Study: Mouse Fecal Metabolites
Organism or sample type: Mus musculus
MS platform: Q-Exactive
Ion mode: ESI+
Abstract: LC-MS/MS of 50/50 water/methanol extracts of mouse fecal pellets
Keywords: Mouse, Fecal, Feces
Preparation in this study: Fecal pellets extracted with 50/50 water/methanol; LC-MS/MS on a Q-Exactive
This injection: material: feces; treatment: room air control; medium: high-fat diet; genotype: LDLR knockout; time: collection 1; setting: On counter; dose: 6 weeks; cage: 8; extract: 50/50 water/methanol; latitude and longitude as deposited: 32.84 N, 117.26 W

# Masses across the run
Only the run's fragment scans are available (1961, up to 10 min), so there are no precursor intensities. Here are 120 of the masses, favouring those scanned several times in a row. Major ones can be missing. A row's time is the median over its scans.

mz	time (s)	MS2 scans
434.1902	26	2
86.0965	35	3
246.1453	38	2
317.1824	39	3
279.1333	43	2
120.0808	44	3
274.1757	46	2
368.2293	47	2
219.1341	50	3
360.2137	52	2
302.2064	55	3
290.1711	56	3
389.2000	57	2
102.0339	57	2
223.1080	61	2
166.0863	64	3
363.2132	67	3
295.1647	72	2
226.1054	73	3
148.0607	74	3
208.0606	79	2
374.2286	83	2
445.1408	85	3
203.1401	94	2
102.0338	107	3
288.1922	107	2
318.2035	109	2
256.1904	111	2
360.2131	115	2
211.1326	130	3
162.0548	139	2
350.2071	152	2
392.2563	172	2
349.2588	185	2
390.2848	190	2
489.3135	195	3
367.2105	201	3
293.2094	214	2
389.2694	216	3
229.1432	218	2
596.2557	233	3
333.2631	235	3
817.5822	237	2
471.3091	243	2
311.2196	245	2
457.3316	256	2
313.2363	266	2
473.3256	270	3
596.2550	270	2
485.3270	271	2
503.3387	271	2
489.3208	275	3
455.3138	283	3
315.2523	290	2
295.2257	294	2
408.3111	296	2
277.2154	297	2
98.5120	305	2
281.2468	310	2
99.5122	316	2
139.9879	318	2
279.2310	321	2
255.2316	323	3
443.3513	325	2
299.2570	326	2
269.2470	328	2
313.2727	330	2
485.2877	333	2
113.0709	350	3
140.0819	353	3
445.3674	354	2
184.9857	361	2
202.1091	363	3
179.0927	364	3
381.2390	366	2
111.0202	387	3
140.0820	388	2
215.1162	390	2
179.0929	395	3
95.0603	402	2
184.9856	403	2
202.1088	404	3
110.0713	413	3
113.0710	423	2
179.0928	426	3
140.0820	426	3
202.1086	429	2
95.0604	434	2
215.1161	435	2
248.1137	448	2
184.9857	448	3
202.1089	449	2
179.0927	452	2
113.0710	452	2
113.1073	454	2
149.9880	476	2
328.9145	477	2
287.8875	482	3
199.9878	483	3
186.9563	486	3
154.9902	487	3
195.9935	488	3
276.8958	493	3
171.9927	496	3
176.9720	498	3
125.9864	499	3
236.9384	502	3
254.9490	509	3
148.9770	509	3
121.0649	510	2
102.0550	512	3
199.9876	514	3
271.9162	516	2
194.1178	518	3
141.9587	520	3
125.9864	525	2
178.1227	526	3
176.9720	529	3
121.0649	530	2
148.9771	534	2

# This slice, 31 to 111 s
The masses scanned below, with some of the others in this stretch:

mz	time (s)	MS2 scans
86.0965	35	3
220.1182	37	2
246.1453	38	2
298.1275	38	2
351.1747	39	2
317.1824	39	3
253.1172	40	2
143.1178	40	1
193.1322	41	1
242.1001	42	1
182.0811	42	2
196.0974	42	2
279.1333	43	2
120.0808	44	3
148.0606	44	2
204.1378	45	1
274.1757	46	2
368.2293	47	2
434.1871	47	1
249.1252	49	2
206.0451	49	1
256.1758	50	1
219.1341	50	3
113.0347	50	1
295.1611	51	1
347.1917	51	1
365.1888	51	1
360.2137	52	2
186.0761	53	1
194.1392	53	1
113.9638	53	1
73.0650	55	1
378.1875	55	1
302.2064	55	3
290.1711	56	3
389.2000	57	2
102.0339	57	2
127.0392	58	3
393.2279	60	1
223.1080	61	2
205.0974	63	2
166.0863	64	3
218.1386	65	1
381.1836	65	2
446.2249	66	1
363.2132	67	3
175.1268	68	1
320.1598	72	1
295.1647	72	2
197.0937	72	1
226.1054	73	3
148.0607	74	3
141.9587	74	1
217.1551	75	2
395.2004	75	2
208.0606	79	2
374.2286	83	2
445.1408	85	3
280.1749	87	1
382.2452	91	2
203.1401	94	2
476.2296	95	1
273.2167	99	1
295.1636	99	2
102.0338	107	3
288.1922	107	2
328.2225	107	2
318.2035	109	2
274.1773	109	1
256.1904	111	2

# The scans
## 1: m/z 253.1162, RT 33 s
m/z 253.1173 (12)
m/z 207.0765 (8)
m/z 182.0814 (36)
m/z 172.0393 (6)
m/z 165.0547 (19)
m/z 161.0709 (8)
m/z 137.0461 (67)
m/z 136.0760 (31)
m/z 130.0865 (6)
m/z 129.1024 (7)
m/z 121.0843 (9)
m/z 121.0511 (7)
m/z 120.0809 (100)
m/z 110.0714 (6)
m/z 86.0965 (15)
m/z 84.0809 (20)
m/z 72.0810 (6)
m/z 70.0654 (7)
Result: [M+H]+ of C12H16N2O4; a weak lead is H-Phe-Ser-OH, NC(Cc1ccccc1)C(=O)NC(CO)C(=O)O or something close to it. (p = 0.52). Likely class: Carboxylic acids and derivatives.
Assigned peaks: 70.0654 = C4H8N+ | 72.0810 = C4H10N+ | 84.0809 = C5H10N+ | 86.0965 = C5H12N+ | 120.0809 = C8H10N+ | 129.1024 = C6H13N2O+ | 130.0865 = C6H12NO2+ | 136.0760 = C8H10NO+ | 161.0709 = C9H9N2O+ loss of C3H8O3 | 165.0547 = C9H9O3+ loss of C3H8N2O | 172.0393 = C10H6NO2+ | 182.0814 = C9H12NO3+ loss of C3H5NO | 207.0765 = C10H11N2O3+ loss of C2H6O | 253.1173 = C12H17N2O4+ (precursor)
Structure candidates for C12H16N2O4 [M+H]+, most likely first: H-Phe-Ser-OH, NC(Cc1ccccc1)C(=O)NC(CO)C(=O)O 0.40 | CC(N)C(=O)NC(Cc1ccc(O)cc1)C(=O)O 0.07 | not listed 0.53

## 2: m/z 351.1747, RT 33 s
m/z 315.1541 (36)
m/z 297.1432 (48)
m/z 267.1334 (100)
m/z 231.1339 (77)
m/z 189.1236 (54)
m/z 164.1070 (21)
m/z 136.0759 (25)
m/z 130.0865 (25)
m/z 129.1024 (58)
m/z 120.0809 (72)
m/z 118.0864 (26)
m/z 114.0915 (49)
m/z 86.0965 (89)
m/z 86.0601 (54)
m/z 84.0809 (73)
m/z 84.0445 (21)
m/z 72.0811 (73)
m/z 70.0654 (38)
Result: C14H27N2O8+; most likely C14H26N2O8 as [M+H]+. No structure assigned. This scan alone may not settle the call. (p = 0.84).
Assigned peaks: 70.0654 = C4H8N+ | 72.0811 = C4H10N+ | 84.0445 = C4H6NO+ | 84.0809 = C5H10N+ | 86.0601 = C4H8NO+ | 86.0965 = C5H12N+ | 114.0915 = C6H12NO+ | 118.0864 = C5H12NO2+ | 120.0809 = C8H10N+ | 129.1024 = C6H13N2O+ | 130.0865 = C6H12NO2+ | 136.0759 = C8H10NO+ | 164.1070 = C10H14NO+ | 189.1236 = C8H17N2O3+ | 231.1339 = C10H19N2O4+ | 267.1334 = C13H19N2O4+ | 297.1432 = C14H21N2O5+ loss of 3 H2O | 315.1541 = C14H23N2O6+ loss of 2 H2O

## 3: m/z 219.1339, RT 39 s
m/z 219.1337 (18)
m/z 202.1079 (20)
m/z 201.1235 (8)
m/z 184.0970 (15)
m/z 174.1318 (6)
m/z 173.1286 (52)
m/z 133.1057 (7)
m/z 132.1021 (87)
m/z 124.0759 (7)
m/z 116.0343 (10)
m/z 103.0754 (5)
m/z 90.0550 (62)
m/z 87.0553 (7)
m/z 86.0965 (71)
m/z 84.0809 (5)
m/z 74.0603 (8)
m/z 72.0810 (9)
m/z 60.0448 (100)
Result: Tentative: Serylleucine (C9H18N2O4, [M+H]+), C(=O)(O)C(CC(C)C)NC(=O)C(N)CO, or a close isomer. Alternative with the same formula: Ser-Ile (CCC(C)C(NC(=O)C(N)CO)C(=O)O). Compound class: Organic acids and derivatives > Carboxylic acids and derivatives.
Assigned peaks: 60.0448 = C2H6NO+ | 72.0810 = C4H10N+ | 86.0965 = C5H12N+ | 87.0553 = C3H7N2O+ | 90.0550 = C3H8NO2+ | 132.1021 = C6H14NO2+ loss of C3H5NO2 | 173.1286 = C8H17N2O2+ loss of CH2O2 | 184.0970 = C9H14NO3+ loss of H2O + NH3 | 201.1235 = C9H17N2O3+ loss of H2O | 202.1079 = C9H16NO4+ loss of NH3 | 219.1337 = C9H19N2O4+ (precursor)

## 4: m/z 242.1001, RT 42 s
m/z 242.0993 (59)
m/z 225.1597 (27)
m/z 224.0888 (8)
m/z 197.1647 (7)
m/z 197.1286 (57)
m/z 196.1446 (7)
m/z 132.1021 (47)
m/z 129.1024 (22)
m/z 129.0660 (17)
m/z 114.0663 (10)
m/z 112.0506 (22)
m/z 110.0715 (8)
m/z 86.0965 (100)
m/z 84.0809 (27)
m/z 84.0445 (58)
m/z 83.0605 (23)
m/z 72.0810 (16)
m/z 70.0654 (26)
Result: C9H17NNaO5+; most likely C9H17NO5 as [M+Na]+. No structure assigned. (p = 0.94).
Assigned peaks: 70.0654 = C4H8N+ | 72.0810 = C4H10N+ | 84.0445 = C4H6NO+ | 84.0809 = C5H10N+ | 86.0965 = C5H12N+ | 132.1021 = C6H14NO2+ | 224.0888 = C9H15NNaO4+ loss of H2O | 242.0993 = C9H17NNaO5+ (precursor)
Structure candidates for C9H17NO5 [M+Na]+, most likely first: pantothenic acid, CC(C)(CO)C(O)C(=O)NCCC(=O)O 0.17 | not listed 0.83

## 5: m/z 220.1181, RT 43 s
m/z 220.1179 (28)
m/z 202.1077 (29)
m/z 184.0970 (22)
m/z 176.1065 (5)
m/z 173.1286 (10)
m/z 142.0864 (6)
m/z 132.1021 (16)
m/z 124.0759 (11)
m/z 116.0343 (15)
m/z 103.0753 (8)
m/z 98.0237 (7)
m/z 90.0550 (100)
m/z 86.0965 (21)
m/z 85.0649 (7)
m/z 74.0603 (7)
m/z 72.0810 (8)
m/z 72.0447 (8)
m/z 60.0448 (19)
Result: Comes out with scan 4, and the two masses fit one molecule, C9H17NO5, as [M+Na]+ there and [M+H]+ here. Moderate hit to pantothenic acid, CC(C)(CO)C(O)C(=O)NCCC(=O)O; C9H17NO5 as [M+H]+. The formula is firmer than the structure. (Organic oxygen compounds > Organooxygen compounds).
Assigned peaks: 72.0447 = C3H6NO+ | 85.0649 = C5H9O+ | 86.0965 = C5H12N+ | 90.0550 = C3H8NO2+ | 98.0237 = C4H4NO2+ | 103.0753 = C5H11O2+ | 116.0343 = C4H6NO3+ | 124.0759 = C7H10NO+ | 142.0864 = C7H12NO2+ loss of C2H6O3 | 184.0970 = C9H14NO3+ loss of 2 H2O | 202.1077 = C9H16NO4+ loss of H2O | 220.1179 = C9H18NO5+ (precursor)

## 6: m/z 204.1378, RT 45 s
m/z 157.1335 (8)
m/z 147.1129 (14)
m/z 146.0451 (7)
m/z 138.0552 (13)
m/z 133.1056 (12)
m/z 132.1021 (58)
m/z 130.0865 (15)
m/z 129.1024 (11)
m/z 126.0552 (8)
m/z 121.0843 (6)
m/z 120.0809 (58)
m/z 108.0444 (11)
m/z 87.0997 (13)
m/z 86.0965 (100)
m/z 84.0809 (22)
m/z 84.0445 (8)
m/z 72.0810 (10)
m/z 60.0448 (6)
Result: By mass alone: 120.0809 C8H10N+, 86.0965 C5H12N+, 84.0809 C5H10N+, 84.0445 C4H6NO+, 72.0810 C4H10N+, 60.0448 C2H6NO+. Commonly read as 120.0809 (phenylalanine immonium), 86.0965 (leucine or isoleucine immonium), 84.0809 (lysine or pipecolate immonium), though other structures fit. No confident formula. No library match.

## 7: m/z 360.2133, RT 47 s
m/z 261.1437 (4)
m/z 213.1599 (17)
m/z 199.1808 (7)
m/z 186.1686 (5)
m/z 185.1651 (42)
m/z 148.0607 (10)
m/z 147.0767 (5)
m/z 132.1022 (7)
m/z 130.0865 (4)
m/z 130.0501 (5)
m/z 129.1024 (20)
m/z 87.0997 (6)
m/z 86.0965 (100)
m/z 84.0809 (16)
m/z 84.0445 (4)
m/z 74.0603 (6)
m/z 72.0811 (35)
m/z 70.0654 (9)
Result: [M+H]+ of C16H29N3O6; a weak lead is Leu-Val-Glu, CC(C)CC(N)C(=O)NC(C(=O)NC(CCC(=O)O)C(=O)O)C(C)C or something close to it. (p = 0.50). Likely class: Polypeptides.
Assigned peaks: 70.0654 = C4H8N+ | 72.0811 = C4H10N+ | 74.0603 = C3H8NO+ | 84.0445 = C4H6NO+ | 84.0809 = C5H10N+ | 86.0965 = C5H12N+ | 129.1024 = C6H13N2O+ | 130.0501 = C5H8NO3+ | 130.0865 = C6H12NO2+ | 132.1022 = C6H14NO2+ | 147.0767 = C5H11N2O3+ | 148.0607 = C5H10NO4+ | 185.1651 = C10H21N2O+ | 199.1808 = C11H23N2O+ | 213.1599 = C11H21N2O2+ | 261.1437 = C11H21N2O5+ loss of C5H9NO
Structure candidates for C16H29N3O6 [M+H]+, most likely first: Leu-Val-Glu, CC(C)CC(N)C(=O)NC(C(=O)NC(CCC(=O)O)C(=O)O)C(C)C 0.08 | Val-Leu-Glu, CC(C)CC(NC(=O)C(N)C(C)C)C(=O)NC(CCC(=O)O)C(=O)O 0.06 | not listed 0.86

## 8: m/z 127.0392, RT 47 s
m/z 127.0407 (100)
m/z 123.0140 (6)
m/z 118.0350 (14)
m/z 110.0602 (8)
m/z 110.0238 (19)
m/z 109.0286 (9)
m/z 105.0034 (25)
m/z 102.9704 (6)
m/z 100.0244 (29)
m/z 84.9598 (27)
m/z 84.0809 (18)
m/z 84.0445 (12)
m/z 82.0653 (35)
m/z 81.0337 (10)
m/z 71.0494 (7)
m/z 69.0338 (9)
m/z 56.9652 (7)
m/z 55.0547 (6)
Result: Mass differences fit H2O to 109.0286, CH2O2 to 81.0337. By mass alone: 55.0547 C4H7+. No confident formula. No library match.

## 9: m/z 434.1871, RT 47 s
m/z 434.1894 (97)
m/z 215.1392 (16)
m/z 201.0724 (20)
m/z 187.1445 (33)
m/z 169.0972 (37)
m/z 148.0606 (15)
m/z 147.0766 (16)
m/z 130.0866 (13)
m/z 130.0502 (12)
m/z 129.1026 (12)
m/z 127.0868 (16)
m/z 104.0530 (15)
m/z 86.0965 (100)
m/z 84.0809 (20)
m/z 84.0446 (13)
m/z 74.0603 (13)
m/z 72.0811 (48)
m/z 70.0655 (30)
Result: By mass alone: 130.0502 C5H8NO3+, 86.0965 C5H12N+, 84.0809 C5H10N+, 84.0446 C4H6NO+, 74.0603 C3H8NO+, 72.0811 C4H10N+, 70.0655 C4H8N+. Commonly read as 86.0965 (leucine or isoleucine immonium), 84.0809 (lysine or pipecolate immonium), 70.0655 (proline immonium), though other structures fit. No confident formula. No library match.

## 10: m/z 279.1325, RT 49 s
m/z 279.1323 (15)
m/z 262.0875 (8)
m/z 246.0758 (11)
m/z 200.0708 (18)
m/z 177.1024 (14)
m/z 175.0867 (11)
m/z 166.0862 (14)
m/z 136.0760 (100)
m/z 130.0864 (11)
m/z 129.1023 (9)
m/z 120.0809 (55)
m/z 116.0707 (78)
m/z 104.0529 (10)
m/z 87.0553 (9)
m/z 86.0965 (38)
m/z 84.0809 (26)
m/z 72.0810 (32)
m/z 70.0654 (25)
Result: [M+H]+ of C14H18N2O4; a weak lead is tyrosyl-proline, NC(Cc1ccc(O)cc1)C(=O)N1CCCC1C(=O)O or something close to it. (p = 0.65). Likely class: Carboxylic acids and derivatives.
Assigned peaks: 70.0654 = C4H8N+ | 72.0810 = C4H10N+ | 84.0809 = C5H10N+ | 86.0965 = C5H12N+ | 87.0553 = C3H7N2O+ | 116.0707 = C5H10NO2+ | 120.0809 = C8H10N+ | 129.1023 = C6H13N2O+ | 130.0864 = C6H12NO2+ | 136.0760 = C8H10NO+ | 166.0862 = C9H12NO2+ | 175.0867 = C10H11N2O+ | 177.1024 = C10H13N2O+ | 200.0708 = C12H10NO2+ | 279.1323 = C14H19N2O4+ (precursor)

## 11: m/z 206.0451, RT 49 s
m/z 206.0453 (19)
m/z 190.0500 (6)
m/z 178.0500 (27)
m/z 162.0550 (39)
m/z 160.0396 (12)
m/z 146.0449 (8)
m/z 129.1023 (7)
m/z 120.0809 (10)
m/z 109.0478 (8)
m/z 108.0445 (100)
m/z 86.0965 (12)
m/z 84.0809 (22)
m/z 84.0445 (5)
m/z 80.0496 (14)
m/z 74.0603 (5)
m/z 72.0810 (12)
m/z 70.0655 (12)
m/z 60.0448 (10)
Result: Composition C10H8NO4+; not identified further. (p = 0.99).
Assigned peaks: 108.0445 = C6H6NO+ loss of C4H2O3 | 160.0396 = C9H6NO2+ loss of CH2O2 | 162.0550 = C9H8NO2+ loss of CO2 | 178.0500 = C9H8NO3+ loss of CO | 206.0453 = C10H8NO4+ (precursor)

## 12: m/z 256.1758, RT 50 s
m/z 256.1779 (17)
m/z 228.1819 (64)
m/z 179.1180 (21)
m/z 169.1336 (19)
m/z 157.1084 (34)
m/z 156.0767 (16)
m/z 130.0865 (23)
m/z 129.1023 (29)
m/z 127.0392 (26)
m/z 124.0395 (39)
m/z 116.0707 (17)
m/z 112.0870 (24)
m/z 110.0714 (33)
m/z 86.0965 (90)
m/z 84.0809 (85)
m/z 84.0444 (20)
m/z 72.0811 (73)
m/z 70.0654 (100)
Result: Mass differences fit CO to 228.1819. No confident formula. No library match.

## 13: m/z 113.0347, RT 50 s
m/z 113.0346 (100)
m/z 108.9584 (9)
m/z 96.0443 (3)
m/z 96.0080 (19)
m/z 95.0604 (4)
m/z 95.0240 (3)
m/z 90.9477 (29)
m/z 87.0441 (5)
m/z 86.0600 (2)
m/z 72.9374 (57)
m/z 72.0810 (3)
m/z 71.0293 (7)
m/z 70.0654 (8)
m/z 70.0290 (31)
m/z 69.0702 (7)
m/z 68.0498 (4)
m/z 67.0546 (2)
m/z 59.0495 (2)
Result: Composition C4H5N2O2+; not identified further.

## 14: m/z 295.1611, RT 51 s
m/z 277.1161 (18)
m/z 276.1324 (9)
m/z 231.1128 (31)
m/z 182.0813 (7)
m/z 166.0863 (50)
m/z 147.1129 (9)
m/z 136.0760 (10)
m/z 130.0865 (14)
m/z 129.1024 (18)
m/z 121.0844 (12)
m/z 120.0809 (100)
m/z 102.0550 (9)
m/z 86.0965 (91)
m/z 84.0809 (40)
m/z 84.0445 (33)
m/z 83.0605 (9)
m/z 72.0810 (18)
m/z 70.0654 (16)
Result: By mass alone: 120.0809 C8H10N+, 102.0550 C4H8NO2+, 86.0965 C5H12N+, 84.0809 C5H10N+, 84.0445 C4H6NO+, 83.0605 C4H7N2+, 72.0810 C4H10N+, 70.0654 C4H8N+. Commonly read as 120.0809 (phenylalanine immonium), 86.0965 (leucine or isoleucine immonium), 84.0809 (lysine or pipecolate immonium), though other structures fit. Ranked ion formulas (unconfirmed): C10H23N4O6+ 0.10. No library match.

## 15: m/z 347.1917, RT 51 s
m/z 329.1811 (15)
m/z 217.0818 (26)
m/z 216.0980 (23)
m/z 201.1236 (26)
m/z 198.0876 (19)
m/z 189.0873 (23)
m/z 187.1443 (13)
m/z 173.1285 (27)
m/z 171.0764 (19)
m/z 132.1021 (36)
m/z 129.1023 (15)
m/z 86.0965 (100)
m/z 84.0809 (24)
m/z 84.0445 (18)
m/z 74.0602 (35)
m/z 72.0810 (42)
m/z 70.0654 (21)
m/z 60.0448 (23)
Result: C14H27N4O6+; most likely C14H26N4O6 as [M+H]+. No structure assigned. (p = 0.83).
Assigned peaks: 60.0448 = C2H6NO+ | 70.0654 = C4H8N+ | 72.0810 = C4H10N+ | 74.0602 = C3H8NO+ | 84.0445 = C4H6NO+ | 84.0809 = C5H10N+ | 86.0965 = C5H12N+ | 129.1023 = C6H13N2O+ | 132.1021 = C6H14NO2+ | 171.0764 = C7H11N2O3+ | 173.1285 = C8H17N2O2+ | 187.1443 = C9H19N2O2+ | 189.0873 = C7H13N2O4+ | 198.0876 = C8H12N3O3+ | 201.1236 = C9H17N2O3+ | 216.0980 = C8H14N3O4+ | 217.0818 = C8H13N2O5+ | 329.1811 = C14H25N4O5+ loss of H2O

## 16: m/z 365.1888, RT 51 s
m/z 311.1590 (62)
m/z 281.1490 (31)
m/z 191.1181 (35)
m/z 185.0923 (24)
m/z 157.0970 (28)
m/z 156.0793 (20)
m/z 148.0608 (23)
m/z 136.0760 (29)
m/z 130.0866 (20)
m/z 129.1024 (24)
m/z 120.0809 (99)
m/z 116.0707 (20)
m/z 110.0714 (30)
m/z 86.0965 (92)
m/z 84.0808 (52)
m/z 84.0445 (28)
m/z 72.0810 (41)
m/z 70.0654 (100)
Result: C15H29N2O8+; most likely C15H28N2O8 as [M+H]+. No structure assigned. This scan alone may not settle the call. (p = 0.82).
Assigned peaks: 70.0654 = C4H8N+ | 72.0810 = C4H10N+ | 84.0445 = C4H6NO+ | 84.0808 = C5H10N+ | 86.0965 = C5H12N+ | 116.0707 = C5H10NO2+ | 120.0809 = C8H10N+ | 129.1024 = C6H13N2O+ | 130.0866 = C6H12NO2+ | 136.0760 = C8H10NO+ | 148.0608 = C5H10NO4+ | 157.0970 = C7H13N2O2+ | 185.0923 = C8H13N2O3+ | 191.1181 = C11H15N2O+ | 281.1490 = C14H21N2O4+ | 311.1590 = C15H23N2O5+ loss of 3 H2O

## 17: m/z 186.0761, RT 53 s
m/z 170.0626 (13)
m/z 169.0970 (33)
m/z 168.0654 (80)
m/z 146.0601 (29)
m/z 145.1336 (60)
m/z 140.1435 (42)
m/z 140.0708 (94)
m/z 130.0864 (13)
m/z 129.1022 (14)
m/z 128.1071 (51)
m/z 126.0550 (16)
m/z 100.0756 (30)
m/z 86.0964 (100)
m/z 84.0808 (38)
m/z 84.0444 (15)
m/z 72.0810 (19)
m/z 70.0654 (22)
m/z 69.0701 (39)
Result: C8H12NO4+; most likely C8H11NO4 as [M+H]+. No structure assigned. (p = 0.82).
Assigned peaks: 69.0701 = C5H9+ | 70.0654 = C4H8N+ | 72.0810 = C4H10N+ | 84.0444 = C4H6NO+ | 84.0808 = C5H10N+ | 86.0964 = C5H12N+ loss of C3O4 | 100.0756 = C5H10NO+ loss of C3H2O3 | 126.0550 = C6H8NO2+ loss of C2H4O2 | 130.0864 = C6H12NO2+ loss of C2O2 | 140.0708 = C7H10NO2+ loss of CH2O2 | 168.0654 = C8H10NO3+ loss of H2O

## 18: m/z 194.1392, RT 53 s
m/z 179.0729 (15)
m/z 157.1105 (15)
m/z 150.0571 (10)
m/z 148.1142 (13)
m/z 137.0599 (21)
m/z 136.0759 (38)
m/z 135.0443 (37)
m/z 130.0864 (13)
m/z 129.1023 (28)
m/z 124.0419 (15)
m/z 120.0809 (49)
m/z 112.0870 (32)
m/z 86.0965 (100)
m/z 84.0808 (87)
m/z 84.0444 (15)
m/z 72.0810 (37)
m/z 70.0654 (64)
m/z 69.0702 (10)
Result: By mass alone: 86.0965 C5H12N+, 72.0810 C4H10N+. Commonly read as 86.0965 (leucine or isoleucine immonium), though other structures fit. Ranked ion formulas (unconfirmed): C8H20NO4+ 0.18. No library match.

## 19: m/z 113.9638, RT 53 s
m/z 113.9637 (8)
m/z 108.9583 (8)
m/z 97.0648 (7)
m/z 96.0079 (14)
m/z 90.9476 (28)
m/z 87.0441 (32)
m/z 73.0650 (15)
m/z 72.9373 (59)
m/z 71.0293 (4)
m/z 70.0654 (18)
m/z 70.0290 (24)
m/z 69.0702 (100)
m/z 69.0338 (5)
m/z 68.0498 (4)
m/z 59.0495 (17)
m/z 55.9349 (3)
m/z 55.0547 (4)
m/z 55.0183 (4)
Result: Probably not a sample metabolite as such: iron adduct ion, FeC2H4NO+. This scan alone may not settle the call. (p = 0.95)

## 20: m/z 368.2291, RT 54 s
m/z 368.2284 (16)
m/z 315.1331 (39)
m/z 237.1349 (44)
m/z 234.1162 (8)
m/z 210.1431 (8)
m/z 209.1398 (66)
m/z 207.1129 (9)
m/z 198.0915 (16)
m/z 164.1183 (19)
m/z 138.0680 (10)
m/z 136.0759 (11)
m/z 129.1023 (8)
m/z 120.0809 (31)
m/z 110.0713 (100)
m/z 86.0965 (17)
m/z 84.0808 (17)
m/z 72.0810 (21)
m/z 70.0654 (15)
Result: C17H30N5O4+; most likely C17H29N5O4 as [M+H]+. No structure assigned. (p = 0.96).
Assigned peaks: 70.0654 = C4H8N+ | 72.0810 = C4H10N+ | 84.0808 = C5H10N+ | 86.0965 = C5H12N+ | 110.0713 = C5H8N3+ | 120.0809 = C8H10N+ | 129.1023 = C6H13N2O+ | 136.0759 = C8H10NO+ | 164.1183 = C9H14N3+ | 198.0915 = C13H12NO+ | 207.1129 = C11H15N2O2+ | 209.1398 = C10H17N4O+ | 237.1349 = C11H17N4O2+ | 368.2284 = C17H30N5O4+ (precursor)
Structure candidates for C17H29N5O4 [M+H]+, most likely first: CCC(C)C(NC(=O)C(NC(=O)C(N)Cc1cnc[nH]1)C(C)C)C(=O)O 0.17 | CC(C)CC(NC(=O)C(NC(=O)C(N)Cc1cnc[nH]1)C(C)C)C(=O)O 0.06 | not listed 0.77

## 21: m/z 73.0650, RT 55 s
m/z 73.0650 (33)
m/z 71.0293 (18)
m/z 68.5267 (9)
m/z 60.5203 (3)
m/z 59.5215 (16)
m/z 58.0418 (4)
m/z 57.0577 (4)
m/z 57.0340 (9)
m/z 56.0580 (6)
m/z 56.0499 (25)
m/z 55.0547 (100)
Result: C4H9O+; most likely C4H8O as [M+H]+. No structure assigned. (p = 0.99). Likely class: Organooxygen compounds.
Assigned peaks: 55.0547 = C4H7+ loss of H2O | 57.0340 = C3H5O+ loss of CH4 | 73.0650 = C4H9O+ (precursor)
Structure candidates for C4H8O [M+H]+, most likely first: 2-methylpropanal, CC(C)C=O 0.39 | Butanone, CCC(C)=O 0.11 | not listed 0.50

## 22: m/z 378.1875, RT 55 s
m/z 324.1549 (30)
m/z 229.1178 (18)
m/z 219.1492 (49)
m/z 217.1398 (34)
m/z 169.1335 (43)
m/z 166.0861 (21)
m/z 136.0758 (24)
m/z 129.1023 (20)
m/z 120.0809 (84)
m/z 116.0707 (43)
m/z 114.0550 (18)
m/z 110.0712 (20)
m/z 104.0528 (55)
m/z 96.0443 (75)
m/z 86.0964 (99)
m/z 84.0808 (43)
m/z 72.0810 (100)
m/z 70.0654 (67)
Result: Mass differences fit 3 H2O to 324.1549. By mass alone: 120.0809 C8H10N+, 116.0707 C5H10NO2+, 114.0550 C5H8NO2+, 86.0964 C5H12N+, 84.0808 C5H10N+, 72.0810 C4H10N+, 70.0654 C4H8N+. Commonly read as 120.0809 (phenylalanine immonium), 86.0964 (leucine or isoleucine immonium), 84.0808 (lysine or pipecolate immonium), though other structures fit. Ranked ion formulas (unconfirmed): C15H28N3O8+ 0.15. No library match.

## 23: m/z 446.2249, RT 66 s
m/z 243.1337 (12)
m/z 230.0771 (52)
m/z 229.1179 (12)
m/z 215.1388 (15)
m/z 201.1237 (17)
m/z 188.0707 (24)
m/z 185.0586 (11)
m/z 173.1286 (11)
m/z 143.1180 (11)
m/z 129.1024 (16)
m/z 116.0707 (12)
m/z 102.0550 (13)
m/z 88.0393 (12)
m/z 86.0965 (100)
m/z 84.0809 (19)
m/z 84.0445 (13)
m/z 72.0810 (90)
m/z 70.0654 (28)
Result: C18H32N5O8+; most likely C18H31N5O8 as [M+H]+. No structure assigned. (p = 0.96). Likely class: Polypeptides.
Assigned peaks: 70.0654 = C4H8N+ | 72.0810 = C4H10N+ | 84.0445 = C4H6NO+ | 84.0809 = C5H10N+ | 86.0965 = C5H12N+ | 88.0393 = C3H6NO2+ | 102.0550 = C4H8NO2+ | 116.0707 = C5H10NO2+ | 129.1024 = C6H13N2O+ | 143.1180 = C7H15N2O+ | 173.1286 = C8H17N2O2+ | 188.0707 = C11H10NO2+ | 201.1237 = C9H17N2O3+ | 215.1388 = C10H19N2O3+ | 229.1179 = C10H17N2O4+ | 230.0771 = C8H12N3O5+ | 243.1337 = C11H19N2O4+

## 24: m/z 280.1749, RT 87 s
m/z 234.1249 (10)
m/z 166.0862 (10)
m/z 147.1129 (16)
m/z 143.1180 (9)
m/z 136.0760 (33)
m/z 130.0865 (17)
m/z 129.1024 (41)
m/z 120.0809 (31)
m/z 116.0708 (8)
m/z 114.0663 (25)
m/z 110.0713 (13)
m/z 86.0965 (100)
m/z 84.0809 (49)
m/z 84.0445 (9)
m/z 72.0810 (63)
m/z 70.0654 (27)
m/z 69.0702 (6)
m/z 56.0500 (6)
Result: By mass alone: 120.0809 C8H10N+, 116.0708 C5H10NO2+, 86.0965 C5H12N+, 84.0809 C5H10N+, 84.0445 C4H6NO+, 72.0810 C4H10N+, 70.0654 C4H8N+, 69.0702 C5H9+, 56.0500 C3H6N+. Commonly read as 120.0809 (phenylalanine immonium), 86.0965 (leucine or isoleucine immonium), 84.0809 (lysine or pipecolate immonium), though other structures fit. Ranked ion formulas (unconfirmed): C12H26NO6+ 0.40. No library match.

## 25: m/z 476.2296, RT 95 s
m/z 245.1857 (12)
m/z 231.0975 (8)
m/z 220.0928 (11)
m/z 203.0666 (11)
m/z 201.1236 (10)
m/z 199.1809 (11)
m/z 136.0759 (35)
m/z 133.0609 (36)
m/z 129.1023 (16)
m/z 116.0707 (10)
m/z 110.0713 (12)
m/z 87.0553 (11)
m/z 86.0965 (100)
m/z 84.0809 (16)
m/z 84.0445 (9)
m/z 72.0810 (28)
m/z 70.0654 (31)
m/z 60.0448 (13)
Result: Tentative composition C25H34NO8+. This spectrum alone may not be enough to confirm it. (p = 0.66).
Assigned peaks: 60.0448 = C2H6NO+ | 70.0654 = C4H8N+ | 72.0810 = C4H10N+ | 84.0445 = C4H6NO+ | 84.0809 = C5H10N+ | 86.0965 = C5H12N+ | 116.0707 = C5H10NO2+ | 136.0759 = C8H10NO+

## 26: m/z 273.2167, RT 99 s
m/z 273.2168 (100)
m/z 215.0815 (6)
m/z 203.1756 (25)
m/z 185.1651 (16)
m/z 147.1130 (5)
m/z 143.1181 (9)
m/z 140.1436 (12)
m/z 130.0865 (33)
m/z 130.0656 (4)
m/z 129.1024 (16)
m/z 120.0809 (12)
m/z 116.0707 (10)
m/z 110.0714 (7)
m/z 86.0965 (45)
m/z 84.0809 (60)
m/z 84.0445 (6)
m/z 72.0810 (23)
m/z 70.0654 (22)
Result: C14H29N2O3+; most likely C14H28N2O3 as [M+H]+. No structure assigned. (p = 0.80).
Assigned peaks: 70.0654 = C4H8N+ | 72.0810 = C4H10N+ | 84.0445 = C4H6NO+ | 84.0809 = C5H10N+ | 86.0965 = C5H12N+ | 116.0707 = C5H10NO2+ | 120.0809 = C8H10N+ | 129.1024 = C6H13N2O+ | 130.0656 = C9H8N+ | 130.0865 = C6H12NO2+ | 140.1436 = C9H18N+ | 143.1181 = C7H15N2O+ | 147.1130 = C6H15N2O2+ | 185.1651 = C10H21N2O+ loss of C4H8O2 | 203.1756 = C10H23N2O2+ loss of C4H6O | 273.2168 = C14H29N2O3+ (precursor)

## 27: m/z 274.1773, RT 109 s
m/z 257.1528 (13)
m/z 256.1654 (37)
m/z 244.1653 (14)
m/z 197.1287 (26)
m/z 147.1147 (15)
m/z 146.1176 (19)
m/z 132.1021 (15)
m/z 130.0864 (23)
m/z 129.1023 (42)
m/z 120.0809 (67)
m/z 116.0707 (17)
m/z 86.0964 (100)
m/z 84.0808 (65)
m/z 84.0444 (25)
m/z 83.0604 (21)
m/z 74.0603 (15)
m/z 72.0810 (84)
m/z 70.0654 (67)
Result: C12H24N3O4+; most likely C12H23N3O4 as [M+H]+. No structure assigned. (p = 0.89). Likely class: Carboxylic acids and derivatives. This scan alone may not settle the call.
Assigned peaks: 70.0654 = C4H8N+ | 72.0810 = C4H10N+ | 74.0603 = C3H8NO+ | 83.0604 = C4H7N2+ | 84.0444 = C4H6NO+ | 84.0808 = C5H10N+ | 86.0964 = C5H12N+ | 116.0707 = C5H10NO2+ | 120.0809 = C8H10N+ | 129.1023 = C6H13N2O+ | 130.0864 = C6H12NO2+ | 132.1021 = C6H14NO2+ | 146.1176 = C7H16NO2+ | 197.1287 = C10H17N2O2+ loss of C2H7NO2 | 244.1653 = C11H22N3O3+ loss of CH2O | 256.1654 = C12H22N3O3+ loss of H2O

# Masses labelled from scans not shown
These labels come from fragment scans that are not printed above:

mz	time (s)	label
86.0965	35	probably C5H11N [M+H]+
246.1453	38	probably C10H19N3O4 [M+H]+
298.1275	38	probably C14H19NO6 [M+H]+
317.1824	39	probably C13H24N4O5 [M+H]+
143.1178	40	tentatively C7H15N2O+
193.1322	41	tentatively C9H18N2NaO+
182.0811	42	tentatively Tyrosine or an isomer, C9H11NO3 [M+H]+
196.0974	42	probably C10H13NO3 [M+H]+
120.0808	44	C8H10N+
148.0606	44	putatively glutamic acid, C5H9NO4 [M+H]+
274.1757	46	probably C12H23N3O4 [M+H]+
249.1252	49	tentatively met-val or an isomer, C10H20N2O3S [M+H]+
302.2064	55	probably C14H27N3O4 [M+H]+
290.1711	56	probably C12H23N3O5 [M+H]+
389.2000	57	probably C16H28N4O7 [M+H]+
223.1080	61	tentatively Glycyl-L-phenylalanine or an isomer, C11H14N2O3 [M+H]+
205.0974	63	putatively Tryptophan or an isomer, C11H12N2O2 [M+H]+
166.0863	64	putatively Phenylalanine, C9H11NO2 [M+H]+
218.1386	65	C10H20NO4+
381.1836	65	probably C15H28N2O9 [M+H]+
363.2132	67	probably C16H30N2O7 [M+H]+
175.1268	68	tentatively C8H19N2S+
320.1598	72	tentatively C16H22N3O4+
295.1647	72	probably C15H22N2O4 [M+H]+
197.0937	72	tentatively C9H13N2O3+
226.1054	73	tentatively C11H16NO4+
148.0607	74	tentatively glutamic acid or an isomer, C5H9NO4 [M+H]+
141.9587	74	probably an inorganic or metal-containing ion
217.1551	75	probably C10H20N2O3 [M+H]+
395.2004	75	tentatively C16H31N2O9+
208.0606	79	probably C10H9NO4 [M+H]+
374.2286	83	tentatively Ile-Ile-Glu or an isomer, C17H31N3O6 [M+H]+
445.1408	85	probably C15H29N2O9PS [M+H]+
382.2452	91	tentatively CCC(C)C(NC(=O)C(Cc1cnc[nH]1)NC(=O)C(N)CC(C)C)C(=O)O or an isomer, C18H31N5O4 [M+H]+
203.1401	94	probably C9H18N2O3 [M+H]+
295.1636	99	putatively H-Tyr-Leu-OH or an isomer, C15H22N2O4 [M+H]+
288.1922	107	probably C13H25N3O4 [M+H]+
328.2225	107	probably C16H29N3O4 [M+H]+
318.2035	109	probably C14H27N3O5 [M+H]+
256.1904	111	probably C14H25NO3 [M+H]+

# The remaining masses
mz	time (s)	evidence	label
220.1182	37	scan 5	tentatively pantothenic acid or an isomer, C9H17NO5 [M+H]+
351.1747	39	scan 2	probably C14H26N2O8 [M+H]+
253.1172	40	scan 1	tentatively H-Phe-Ser-OH or an isomer, C12H16N2O4 [M+H]+
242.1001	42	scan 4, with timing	probably [M+Na]+ of the molecule that gives 220.1182 (tentatively pantothenic acid or an isomer)
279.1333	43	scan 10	tentatively tyrosyl-proline or an isomer, C14H18N2O4 [M+H]+
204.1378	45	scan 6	unassigned
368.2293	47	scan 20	probably C17H29N5O4 [M+H]+
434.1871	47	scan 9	unassigned
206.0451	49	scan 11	C10H8NO4+
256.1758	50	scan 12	unassigned
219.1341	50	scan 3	tentatively Serylleucine or an isomer, C9H18N2O4 [M+H]+
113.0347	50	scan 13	probably C4H5N2O2+
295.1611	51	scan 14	unassigned
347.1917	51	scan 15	probably C14H26N4O6 [M+H]+
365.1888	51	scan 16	probably C15H28N2O8 [M+H]+
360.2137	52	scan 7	tentatively Leu-Val-Glu or an isomer, C16H29N3O6 [M+H]+
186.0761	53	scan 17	probably C8H11NO4 [M+H]+
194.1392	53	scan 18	unassigned
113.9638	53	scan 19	probably an iron adduct ion
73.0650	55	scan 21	probably C4H8O [M+H]+
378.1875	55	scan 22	unassigned
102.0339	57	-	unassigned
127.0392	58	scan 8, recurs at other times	unassigned (perhaps background, or a peak's tail)
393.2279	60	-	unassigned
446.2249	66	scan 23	probably C18H31N5O8 [M+H]+
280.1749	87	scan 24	unassigned
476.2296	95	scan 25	tentatively C25H34NO8+
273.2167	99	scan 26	probably C14H28N2O3 [M+H]+
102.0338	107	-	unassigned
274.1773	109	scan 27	probably C12H23N3O4 [M+H]+

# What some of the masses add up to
- At 37 s, 2 masses probably come from one molecule, tentatively pantothenic acid or an isomer (C9H17NO5): 220.1182 [M+H]+ and 242.1001 [M+Na]+.